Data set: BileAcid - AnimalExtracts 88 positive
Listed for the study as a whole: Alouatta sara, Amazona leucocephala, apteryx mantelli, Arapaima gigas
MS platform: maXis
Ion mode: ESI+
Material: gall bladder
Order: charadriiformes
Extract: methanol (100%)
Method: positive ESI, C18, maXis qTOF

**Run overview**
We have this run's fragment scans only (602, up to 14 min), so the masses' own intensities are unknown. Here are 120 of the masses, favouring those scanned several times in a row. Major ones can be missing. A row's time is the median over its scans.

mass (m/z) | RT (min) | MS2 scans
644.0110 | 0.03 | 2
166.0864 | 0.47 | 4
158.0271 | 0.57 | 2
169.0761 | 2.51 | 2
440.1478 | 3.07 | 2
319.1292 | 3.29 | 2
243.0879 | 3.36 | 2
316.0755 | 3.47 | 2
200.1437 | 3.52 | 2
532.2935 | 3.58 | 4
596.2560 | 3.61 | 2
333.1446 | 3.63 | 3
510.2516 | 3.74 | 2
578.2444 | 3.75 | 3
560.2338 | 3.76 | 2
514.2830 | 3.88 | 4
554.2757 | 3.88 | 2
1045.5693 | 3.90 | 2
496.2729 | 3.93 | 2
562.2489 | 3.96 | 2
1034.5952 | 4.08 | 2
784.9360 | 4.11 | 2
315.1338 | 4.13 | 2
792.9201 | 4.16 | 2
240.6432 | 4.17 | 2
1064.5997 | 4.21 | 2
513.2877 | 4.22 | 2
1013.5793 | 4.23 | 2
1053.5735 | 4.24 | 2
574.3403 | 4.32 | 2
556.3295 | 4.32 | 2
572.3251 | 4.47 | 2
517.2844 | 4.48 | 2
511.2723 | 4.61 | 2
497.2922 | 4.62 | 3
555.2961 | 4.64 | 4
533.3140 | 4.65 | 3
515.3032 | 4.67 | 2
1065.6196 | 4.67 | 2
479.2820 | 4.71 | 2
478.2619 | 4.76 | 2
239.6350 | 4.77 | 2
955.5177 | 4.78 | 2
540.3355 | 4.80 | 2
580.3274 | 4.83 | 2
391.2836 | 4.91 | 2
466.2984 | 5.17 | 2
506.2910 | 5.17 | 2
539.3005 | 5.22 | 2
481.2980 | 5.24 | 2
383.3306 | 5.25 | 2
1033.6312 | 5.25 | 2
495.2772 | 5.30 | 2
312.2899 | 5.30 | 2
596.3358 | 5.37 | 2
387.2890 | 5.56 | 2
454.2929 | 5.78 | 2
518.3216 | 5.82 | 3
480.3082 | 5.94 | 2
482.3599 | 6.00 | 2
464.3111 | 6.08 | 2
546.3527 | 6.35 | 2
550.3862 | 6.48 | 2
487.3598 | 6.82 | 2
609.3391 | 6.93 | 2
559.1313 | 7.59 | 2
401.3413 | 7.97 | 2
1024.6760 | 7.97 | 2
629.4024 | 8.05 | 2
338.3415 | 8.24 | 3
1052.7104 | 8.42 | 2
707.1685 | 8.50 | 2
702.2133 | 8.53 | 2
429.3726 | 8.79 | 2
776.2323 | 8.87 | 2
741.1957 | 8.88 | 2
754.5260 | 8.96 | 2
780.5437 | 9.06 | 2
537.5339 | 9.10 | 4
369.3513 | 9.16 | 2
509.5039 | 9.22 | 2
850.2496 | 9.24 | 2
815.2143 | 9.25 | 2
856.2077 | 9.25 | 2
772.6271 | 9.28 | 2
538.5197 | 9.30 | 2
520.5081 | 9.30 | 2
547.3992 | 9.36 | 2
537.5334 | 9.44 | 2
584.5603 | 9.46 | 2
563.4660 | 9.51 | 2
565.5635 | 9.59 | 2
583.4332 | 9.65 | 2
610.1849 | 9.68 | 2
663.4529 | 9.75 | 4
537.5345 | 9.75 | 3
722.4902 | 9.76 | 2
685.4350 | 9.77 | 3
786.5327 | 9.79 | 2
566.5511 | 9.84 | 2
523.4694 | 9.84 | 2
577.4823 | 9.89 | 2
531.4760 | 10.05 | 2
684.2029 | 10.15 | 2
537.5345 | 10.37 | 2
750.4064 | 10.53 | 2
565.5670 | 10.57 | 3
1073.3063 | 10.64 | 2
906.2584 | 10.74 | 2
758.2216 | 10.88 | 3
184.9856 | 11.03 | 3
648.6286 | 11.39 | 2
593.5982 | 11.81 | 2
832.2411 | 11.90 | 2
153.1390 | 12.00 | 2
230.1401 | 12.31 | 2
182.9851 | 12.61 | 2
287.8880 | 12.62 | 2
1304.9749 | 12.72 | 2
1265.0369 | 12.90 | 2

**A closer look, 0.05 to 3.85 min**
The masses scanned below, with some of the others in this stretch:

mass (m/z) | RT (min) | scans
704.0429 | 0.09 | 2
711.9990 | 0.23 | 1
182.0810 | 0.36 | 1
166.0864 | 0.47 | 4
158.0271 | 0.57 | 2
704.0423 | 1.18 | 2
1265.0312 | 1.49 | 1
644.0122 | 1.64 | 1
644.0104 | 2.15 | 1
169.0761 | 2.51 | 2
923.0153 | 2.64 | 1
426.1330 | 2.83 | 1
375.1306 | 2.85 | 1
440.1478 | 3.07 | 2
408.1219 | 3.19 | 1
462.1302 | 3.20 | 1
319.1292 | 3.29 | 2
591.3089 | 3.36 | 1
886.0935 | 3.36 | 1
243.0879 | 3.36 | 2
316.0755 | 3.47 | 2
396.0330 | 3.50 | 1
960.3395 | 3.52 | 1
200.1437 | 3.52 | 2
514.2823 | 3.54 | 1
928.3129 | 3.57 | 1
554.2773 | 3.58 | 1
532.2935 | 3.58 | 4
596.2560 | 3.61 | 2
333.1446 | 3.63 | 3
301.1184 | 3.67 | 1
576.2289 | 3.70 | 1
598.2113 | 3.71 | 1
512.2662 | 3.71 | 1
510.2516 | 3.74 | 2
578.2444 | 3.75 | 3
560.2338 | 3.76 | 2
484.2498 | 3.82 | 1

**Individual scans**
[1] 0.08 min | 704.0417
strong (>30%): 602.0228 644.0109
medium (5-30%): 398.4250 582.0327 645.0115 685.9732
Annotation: C19H22ClF3N3O20+ fits the precursor's mass; [M+H]+ of C19H21ClF3N3O20. Structure not assigned.

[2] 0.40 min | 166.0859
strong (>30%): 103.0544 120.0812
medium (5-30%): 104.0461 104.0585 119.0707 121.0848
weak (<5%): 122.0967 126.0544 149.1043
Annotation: Losses from the precursor: CH2O2 to 120.0812. [M+H]+ of C9H11NO2, probably Phenylalanine, NC(Cc1ccccc1)C(=O)O. Confidence 0.86. Likely class: Carboxylic acids and derivatives.
Candidates for C9H11NO2 [M+H]+, with the chance of each: Phenylalanine, NC(Cc1ccccc1)C(=O)O (0.86) | not listed (0.14)

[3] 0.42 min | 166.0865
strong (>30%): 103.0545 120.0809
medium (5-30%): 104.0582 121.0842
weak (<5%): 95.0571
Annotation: Losses from the precursor: CH2O2 to 120.0809. Likely formula C9H11NO2 ([M+H]+, ion C9H12NO2+). Confidence 0.86.
Candidates for C9H11NO2 [M+H]+, with the chance of each: Phenylalanine, NC(Cc1ccccc1)C(=O)O (0.27) | Atrolactamide, CC(O)(C(N)=O)c1ccccc1 (0.03) | not listed (0.70)

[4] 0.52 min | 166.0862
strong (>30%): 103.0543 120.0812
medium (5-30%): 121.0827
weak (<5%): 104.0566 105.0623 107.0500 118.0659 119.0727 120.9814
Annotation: C9H11NO2, seen as [M+H]+; assigned to Phenylalanine, NC(Cc1ccccc1)C(=O)O. Confidence 0.93.
Candidates for C9H11NO2 [M+H]+, with the chance of each: Phenylalanine, NC(Cc1ccccc1)C(=O)O (0.93) | not listed (0.07)

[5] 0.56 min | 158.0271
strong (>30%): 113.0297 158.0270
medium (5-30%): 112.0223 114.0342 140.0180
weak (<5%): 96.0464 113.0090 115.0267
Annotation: Losses from the precursor: CH2O2 to 112.0223. Best ion formula, uncertain: C6H8NO2S+. The call may need more than this one scan. Confidence 0.57.
Candidates for C6H7NO2S [M+H]+, with the chance of each: Cc1ncsc1CC(=O)O (0.39) | not listed (0.61)

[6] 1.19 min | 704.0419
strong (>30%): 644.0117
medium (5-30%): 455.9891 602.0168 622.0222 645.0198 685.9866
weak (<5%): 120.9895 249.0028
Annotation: C19H22ClF3N3O20+ fits the precursor's mass; [M+H]+ of C19H21ClF3N3O20. Structure not assigned.

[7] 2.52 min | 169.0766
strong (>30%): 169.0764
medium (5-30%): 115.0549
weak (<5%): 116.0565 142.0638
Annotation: [M+H]+ of C11H8N2; best candidate, uncertain: Norharman, c1ccc2c(c1)[nH]c1cnccc12. Confidence 0.53.
Candidates for C11H8N2 [M+H]+, with the chance of each: Norharman, c1ccc2c(c1)[nH]c1cnccc12 (0.53) | 5-Carboline, c1ccc2c(c1)[nH]c1ccncc12 (0.04) | not listed (0.43)

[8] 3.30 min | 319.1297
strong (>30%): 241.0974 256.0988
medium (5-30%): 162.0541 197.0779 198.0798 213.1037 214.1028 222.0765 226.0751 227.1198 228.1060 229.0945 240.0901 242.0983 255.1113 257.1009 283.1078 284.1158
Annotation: Losses from the precursor: 2 H2O to 283.1078. Best ion formula, uncertain: C16H19N2O5+. This ion alone may not settle the call.

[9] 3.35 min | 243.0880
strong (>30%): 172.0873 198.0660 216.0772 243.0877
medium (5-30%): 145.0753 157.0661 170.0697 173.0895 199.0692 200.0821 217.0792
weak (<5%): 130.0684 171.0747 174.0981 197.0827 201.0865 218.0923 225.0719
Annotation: [M+H]+, C12H10N4O2, Cc1cc2nc3[nH]c(=O)[nH]c(=O)c3nc2cc1C, lumichrome [level 2]

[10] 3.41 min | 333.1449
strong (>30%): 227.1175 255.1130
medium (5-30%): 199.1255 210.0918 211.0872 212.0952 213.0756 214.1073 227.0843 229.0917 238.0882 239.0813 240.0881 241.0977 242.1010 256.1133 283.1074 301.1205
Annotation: Likely formula C17H20N2O5 ([M+H]+, ion C17H21N2O5+). Confidence 0.87.

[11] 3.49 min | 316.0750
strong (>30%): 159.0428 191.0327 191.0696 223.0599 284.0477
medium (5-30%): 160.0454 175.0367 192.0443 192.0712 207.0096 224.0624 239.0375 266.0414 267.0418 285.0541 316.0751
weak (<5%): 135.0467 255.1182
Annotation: [M+H]+ of Oxfendazole (C15H13N3O3S); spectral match. COC(=O)Nc1nc2cc([S+]([O-])c3ccccc3)ccc2[nH]1

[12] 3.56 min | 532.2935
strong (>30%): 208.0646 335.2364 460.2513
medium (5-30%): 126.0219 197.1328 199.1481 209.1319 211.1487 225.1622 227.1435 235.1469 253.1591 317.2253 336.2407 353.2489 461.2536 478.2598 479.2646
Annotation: Likely formula C26H45NO8S ([M+H]+, ion C26H46NO8S+). Confidence 0.98.
Candidates for C26H45NO8S [M+H]+, with the chance of each: CC(CCC(=O)NCCS(=O)(=O)O)C1CCC2(O)C3C(O)CC4CC(O)CC(O)C4(C)C3CCC12C (0.04) | CC(CCC(=O)NCCS(=O)(=O)O)C1CCC2C3C(O)C(O)C4CC(O)CCC4(C)C3CC(O)C12C (in silico) (0.03) | CC(CCC(=O)NCCS(=O)(=O)O)C1CCC2C3C(O)CC4CC(O)CC(O)C4(C)C3CC(O)C12C (in silico) (0.03) | not listed (0.90)

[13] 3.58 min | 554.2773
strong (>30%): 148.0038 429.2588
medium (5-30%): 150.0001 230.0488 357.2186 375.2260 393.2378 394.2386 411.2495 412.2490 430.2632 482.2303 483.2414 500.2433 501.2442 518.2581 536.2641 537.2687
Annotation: Comes out with scan 12, and the two masses fit one molecule, C26H45NO8S, as [M+H]+ there and [M+Na]+ here. That would make the ion C26H45NNaO8S+.
Candidates for C26H45NO8S [M+Na]+, with the chance of each: CC(CCC(=O)NCCS(=O)(=O)O)C1CCC2C3C(O)C(O)C4CC(O)CCC4(C)C3CC(O)C12C (in silico) (0.08) | CC(CCC(=O)NCCS(=O)(=O)O)C1CCC2C3C(O)CC4C(O)C(O)CCC4(C)C3CC(O)C12C (0.04) | not listed (0.88)

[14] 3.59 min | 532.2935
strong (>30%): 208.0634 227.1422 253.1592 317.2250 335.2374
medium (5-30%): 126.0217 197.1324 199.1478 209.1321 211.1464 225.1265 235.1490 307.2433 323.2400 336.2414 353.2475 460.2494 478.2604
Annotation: Likely formula C26H45NO8S ([M+H]+, ion C26H46NO8S+). Confidence 0.94. Likely class: Steroids and steroid derivatives.
Candidates for C26H45NO8S [M+H]+, with the chance of each: CC(CCC(=O)NCCS(=O)(=O)O)C1CCC2(O)C3C(O)CC4CC(O)CC(O)C4(C)C3CCC12C (0.04) | CC(CCC(=O)NCCS(=O)(=O)O)C1CCC2C3C(O)C(O)C4CC(O)CCC4(C)C3CC(O)C12C (in silico) (0.03) | CC(CCC(=O)NCCS(=O)(=O)O)C1CCC2C3C(O)CC4CC(O)CC(O)C4(C)C3CC(O)C12C (in silico) (0.03) | not listed (0.90)

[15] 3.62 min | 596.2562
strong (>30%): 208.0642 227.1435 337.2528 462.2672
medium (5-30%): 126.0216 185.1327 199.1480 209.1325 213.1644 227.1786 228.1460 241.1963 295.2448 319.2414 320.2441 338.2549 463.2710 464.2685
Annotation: Composition C26H46NO10S2+; not identified further. Confidence 0.97. Likely class: Steroids and steroid derivatives.

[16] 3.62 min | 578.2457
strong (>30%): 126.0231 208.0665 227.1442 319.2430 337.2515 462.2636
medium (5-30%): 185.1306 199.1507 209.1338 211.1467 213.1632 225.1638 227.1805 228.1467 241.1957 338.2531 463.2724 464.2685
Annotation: [M+H-H2O]+ of C26H45NO10S2; a weak lead is 3-Sulfocholyltaurine, CC(CCC(=O)NCCS(=O)(=O)O)C1CCC2C3C(O)CC4CC(OS(=O)(=O)O)CCC4(C)C3CC(O)C12C or something close to it.

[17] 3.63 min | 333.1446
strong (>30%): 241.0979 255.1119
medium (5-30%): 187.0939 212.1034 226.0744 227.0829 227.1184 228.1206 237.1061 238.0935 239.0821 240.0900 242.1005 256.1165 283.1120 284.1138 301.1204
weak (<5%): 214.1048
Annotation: Likely formula C17H20N2O5 ([M+H]+, ion C17H21N2O5+). Confidence 0.87.

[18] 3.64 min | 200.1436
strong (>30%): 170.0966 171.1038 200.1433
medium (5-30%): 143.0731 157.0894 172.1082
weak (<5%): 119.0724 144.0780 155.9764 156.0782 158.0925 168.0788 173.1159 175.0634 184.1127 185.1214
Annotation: Likely formula C14H17N ([M+H]+, ion C14H18N+). Confidence 0.98.

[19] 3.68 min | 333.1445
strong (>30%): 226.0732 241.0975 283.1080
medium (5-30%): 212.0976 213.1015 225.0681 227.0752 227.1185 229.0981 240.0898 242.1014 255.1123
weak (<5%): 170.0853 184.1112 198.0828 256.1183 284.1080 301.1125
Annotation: Likely formula C17H20N2O5 ([M+H]+, ion C17H21N2O5+). Confidence 0.94.

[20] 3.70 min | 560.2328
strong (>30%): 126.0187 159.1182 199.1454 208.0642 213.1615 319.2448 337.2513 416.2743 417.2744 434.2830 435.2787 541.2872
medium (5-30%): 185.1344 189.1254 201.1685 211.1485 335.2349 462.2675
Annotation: Best ion formula, uncertain: C26H42NO8S2+.

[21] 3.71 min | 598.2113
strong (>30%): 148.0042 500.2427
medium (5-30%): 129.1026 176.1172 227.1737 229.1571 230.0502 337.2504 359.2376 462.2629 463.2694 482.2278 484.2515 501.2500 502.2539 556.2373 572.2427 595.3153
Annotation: Likely formula C26H41NO9S2 ([M+Na]+, ion C26H41NNaO9S2+). Confidence 0.91.
Candidates for C26H41NO9S2 [M+Na]+, with the chance of each: CC(CCC(O)=NCCS(=O)(=O)O)C1CCC2C3C(=O)C=C4CC(OS(=O)(=O)O)CCC4(C)C3CCC12C (0.19) | CC(CCC(=O)NCCS(=O)(=O)O)C1CCC2C3CCC4CC(OS(=O)(=O)O)CCC4(C)C3=CC(=O)C12C (in silico) (0.04) | not listed (0.77)

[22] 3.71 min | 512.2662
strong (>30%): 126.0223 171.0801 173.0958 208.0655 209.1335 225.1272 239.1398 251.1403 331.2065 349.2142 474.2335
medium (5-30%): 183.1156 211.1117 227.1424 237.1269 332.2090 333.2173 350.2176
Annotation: Best ion formula, uncertain: C26H42NO7S+. This scan alone may not settle the call.

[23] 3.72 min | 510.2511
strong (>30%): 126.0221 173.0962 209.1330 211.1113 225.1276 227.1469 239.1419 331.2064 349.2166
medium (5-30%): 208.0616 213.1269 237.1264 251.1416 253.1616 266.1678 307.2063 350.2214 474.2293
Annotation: Losses from the precursor: 2 H2O to 474.2293. Likely formula C26H39NO7S ([M+H]+, ion C26H40NO7S+). Confidence 0.74.
Candidates for C26H39NO7S [M+H]+, with the chance of each: CC(CCC(=O)NCCS(=O)(=O)O)C1CCC2C3C(O)CC4=CC(=O)C=CC4(C)C3CC(O)C12C (in silico) (0.17) | not listed (0.83)

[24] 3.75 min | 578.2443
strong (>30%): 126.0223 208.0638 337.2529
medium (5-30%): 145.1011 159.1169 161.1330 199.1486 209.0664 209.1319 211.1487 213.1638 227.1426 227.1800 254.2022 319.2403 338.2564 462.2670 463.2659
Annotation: Best ion formula, uncertain: C26H44NO9S2+. Confidence 0.85.

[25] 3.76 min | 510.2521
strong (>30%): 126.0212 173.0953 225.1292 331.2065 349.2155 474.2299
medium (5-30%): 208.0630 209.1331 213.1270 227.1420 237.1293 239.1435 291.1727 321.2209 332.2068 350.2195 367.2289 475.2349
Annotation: Likely formula C26H39NO7S ([M+H]+, ion C26H40NO7S+). Confidence 0.75.
Candidates for C26H39NO7S [M+H]+, with the chance of each: CC(CCC(=O)NCCS(=O)(=O)O)C1CCC2C3C(O)CC4=CC(=O)C=CC4(C)C3CC(O)C12C (in silico) (0.17) | not listed (0.83)

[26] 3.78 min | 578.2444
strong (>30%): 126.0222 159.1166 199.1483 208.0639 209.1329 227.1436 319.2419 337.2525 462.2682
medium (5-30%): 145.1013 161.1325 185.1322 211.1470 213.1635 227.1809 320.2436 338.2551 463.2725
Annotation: [M+H-H2O]+ of C26H45NO10S2; a weak lead is 3-Sulfocholyltaurine, CC(CCC(=O)NCCS(=O)(=O)O)C1CCC2C3C(O)CC4CC(OS(=O)(=O)O)CCC4(C)C3CC(O)C12C or something close to it. Confidence 0.52. Likely class: Steroids and steroid derivatives.
Candidates, with the chance of each: 3-Sulfocholyltaurine, CC(CCC(=O)NCCS(=O)(=O)O)C1CCC2C3C(O)CC4CC(OS(=O)(=O)O)CCC4(C)C3CC(O)C12C as [M+H-H2O]+ (0.20) | CC(CCC(=O)NCCS(=O)(=O)O)C1CCC2C3C(OS(=O)(=O)O)CC4CC(O)CCC4(C)C3CC(O)C12C as [M+H-H2O]+ (0.07) | CC(CCC(=O)NCCS(=O)(=O)O)C1CCC2C3C(O)C=C4CC(OS(=O)(=O)O)CCC4(C)C3CCC12C as [M+H]+ (0.06) | not listed (0.67)

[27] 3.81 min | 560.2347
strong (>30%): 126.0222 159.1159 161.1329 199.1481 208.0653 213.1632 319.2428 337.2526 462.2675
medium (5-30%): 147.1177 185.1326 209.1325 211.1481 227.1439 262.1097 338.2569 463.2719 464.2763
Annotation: Best ion formula, uncertain: C26H42NO8S2+. Confidence 0.52.

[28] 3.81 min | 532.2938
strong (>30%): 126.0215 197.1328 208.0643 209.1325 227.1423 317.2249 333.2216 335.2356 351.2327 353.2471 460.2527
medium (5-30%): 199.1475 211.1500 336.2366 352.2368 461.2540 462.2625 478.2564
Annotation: Likely formula C26H45NO8S ([M+H]+, ion C26H46NO8S+). Confidence 0.92. Likely class: Steroids and steroid derivatives.
Candidates for C26H45NO8S [M+H]+, with the chance of each: CC(CCC(=O)NCCS(=O)(=O)O)C1CCC2(O)C3C(O)CC4CC(O)CC(O)C4(C)C3CCC12C (0.04) | CC(CCC(=O)NCCS(=O)(=O)O)C1CCC2C3C(O)C(O)C4CC(O)CCC4(C)C3CC(O)C12C (in silico) (0.03) | CC(CCC(=O)NCCS(=O)(=O)O)C1CCC2C3C(O)CC4CC(O)CC(O)C4(C)C3CC(O)C12C (in silico) (0.03) | not listed (0.90)

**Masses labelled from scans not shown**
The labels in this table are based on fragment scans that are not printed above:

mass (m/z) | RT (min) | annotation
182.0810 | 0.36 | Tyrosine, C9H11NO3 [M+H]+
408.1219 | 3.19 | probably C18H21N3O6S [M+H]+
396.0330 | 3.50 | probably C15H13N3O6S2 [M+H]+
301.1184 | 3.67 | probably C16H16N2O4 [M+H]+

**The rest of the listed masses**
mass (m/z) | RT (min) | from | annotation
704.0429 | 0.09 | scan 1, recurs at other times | probably C19H21ClF3N3O20 [M+H]+ (perhaps background, or a peak's tail)
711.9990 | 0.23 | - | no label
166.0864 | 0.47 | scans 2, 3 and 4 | likely Phenylalanine, C9H11NO2 [M+H]+
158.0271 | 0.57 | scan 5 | tentatively C6H8NO2S+
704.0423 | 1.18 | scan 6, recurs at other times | probably C19H21ClF3N3O20 [M+H]+ (perhaps background, or a peak's tail)
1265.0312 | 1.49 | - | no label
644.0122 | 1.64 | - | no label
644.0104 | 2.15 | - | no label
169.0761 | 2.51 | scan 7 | tentatively Norharman, C11H8N2 [M+H]+
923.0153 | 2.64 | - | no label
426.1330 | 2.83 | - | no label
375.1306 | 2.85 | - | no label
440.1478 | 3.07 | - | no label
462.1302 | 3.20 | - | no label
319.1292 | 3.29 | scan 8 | tentatively C16H19N2O5+
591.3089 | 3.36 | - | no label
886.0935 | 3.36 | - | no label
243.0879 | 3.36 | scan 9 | putatively lumichrome, C12H10N4O2 [M+H]+
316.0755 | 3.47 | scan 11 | putatively Oxfendazole, C15H13N3O3S [M+H]+
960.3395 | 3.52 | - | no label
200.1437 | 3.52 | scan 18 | probably C14H17N [M+H]+
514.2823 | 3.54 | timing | probably [M+H-H2O]+ of the molecule that gives 532.2935 (C26H45NO8S)
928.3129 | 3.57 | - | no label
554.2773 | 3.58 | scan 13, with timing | probably [M+Na]+ of the molecule that gives 532.2935 (C26H45NO8S)
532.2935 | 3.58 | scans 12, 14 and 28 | probably C26H45NO8S [M+H]+
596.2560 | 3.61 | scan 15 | C26H46NO10S2+
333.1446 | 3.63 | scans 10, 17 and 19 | probably C17H20N2O5 [M+H]+
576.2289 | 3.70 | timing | probably [M+H]+ of the molecule that gives 598.2113 (C26H41NO9S2)
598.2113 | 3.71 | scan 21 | probably C26H41NO9S2 [M+Na]+
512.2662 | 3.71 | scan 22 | tentatively C26H42NO7S+
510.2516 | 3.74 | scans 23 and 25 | probably C26H39NO7S [M+H]+
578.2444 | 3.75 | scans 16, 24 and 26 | tentatively 3-Sulfocholyltaurine or an isomer, C26H45NO10S2 [M+H-H2O]+
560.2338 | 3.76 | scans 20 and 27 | tentatively C26H42NO8S2+
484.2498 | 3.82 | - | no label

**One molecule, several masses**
- At 3.58 min, 3 masses probably come from one molecule, C26H45NO8S: 532.2935 [M+H]+, 554.2773 [M+Na]+ and 514.2823 [M+H-H2O]+.
- At 3.71 min, 2 masses probably come from one molecule, C26H41NO9S2: 598.2113 [M+Na]+ and 576.2289 [M+H]+.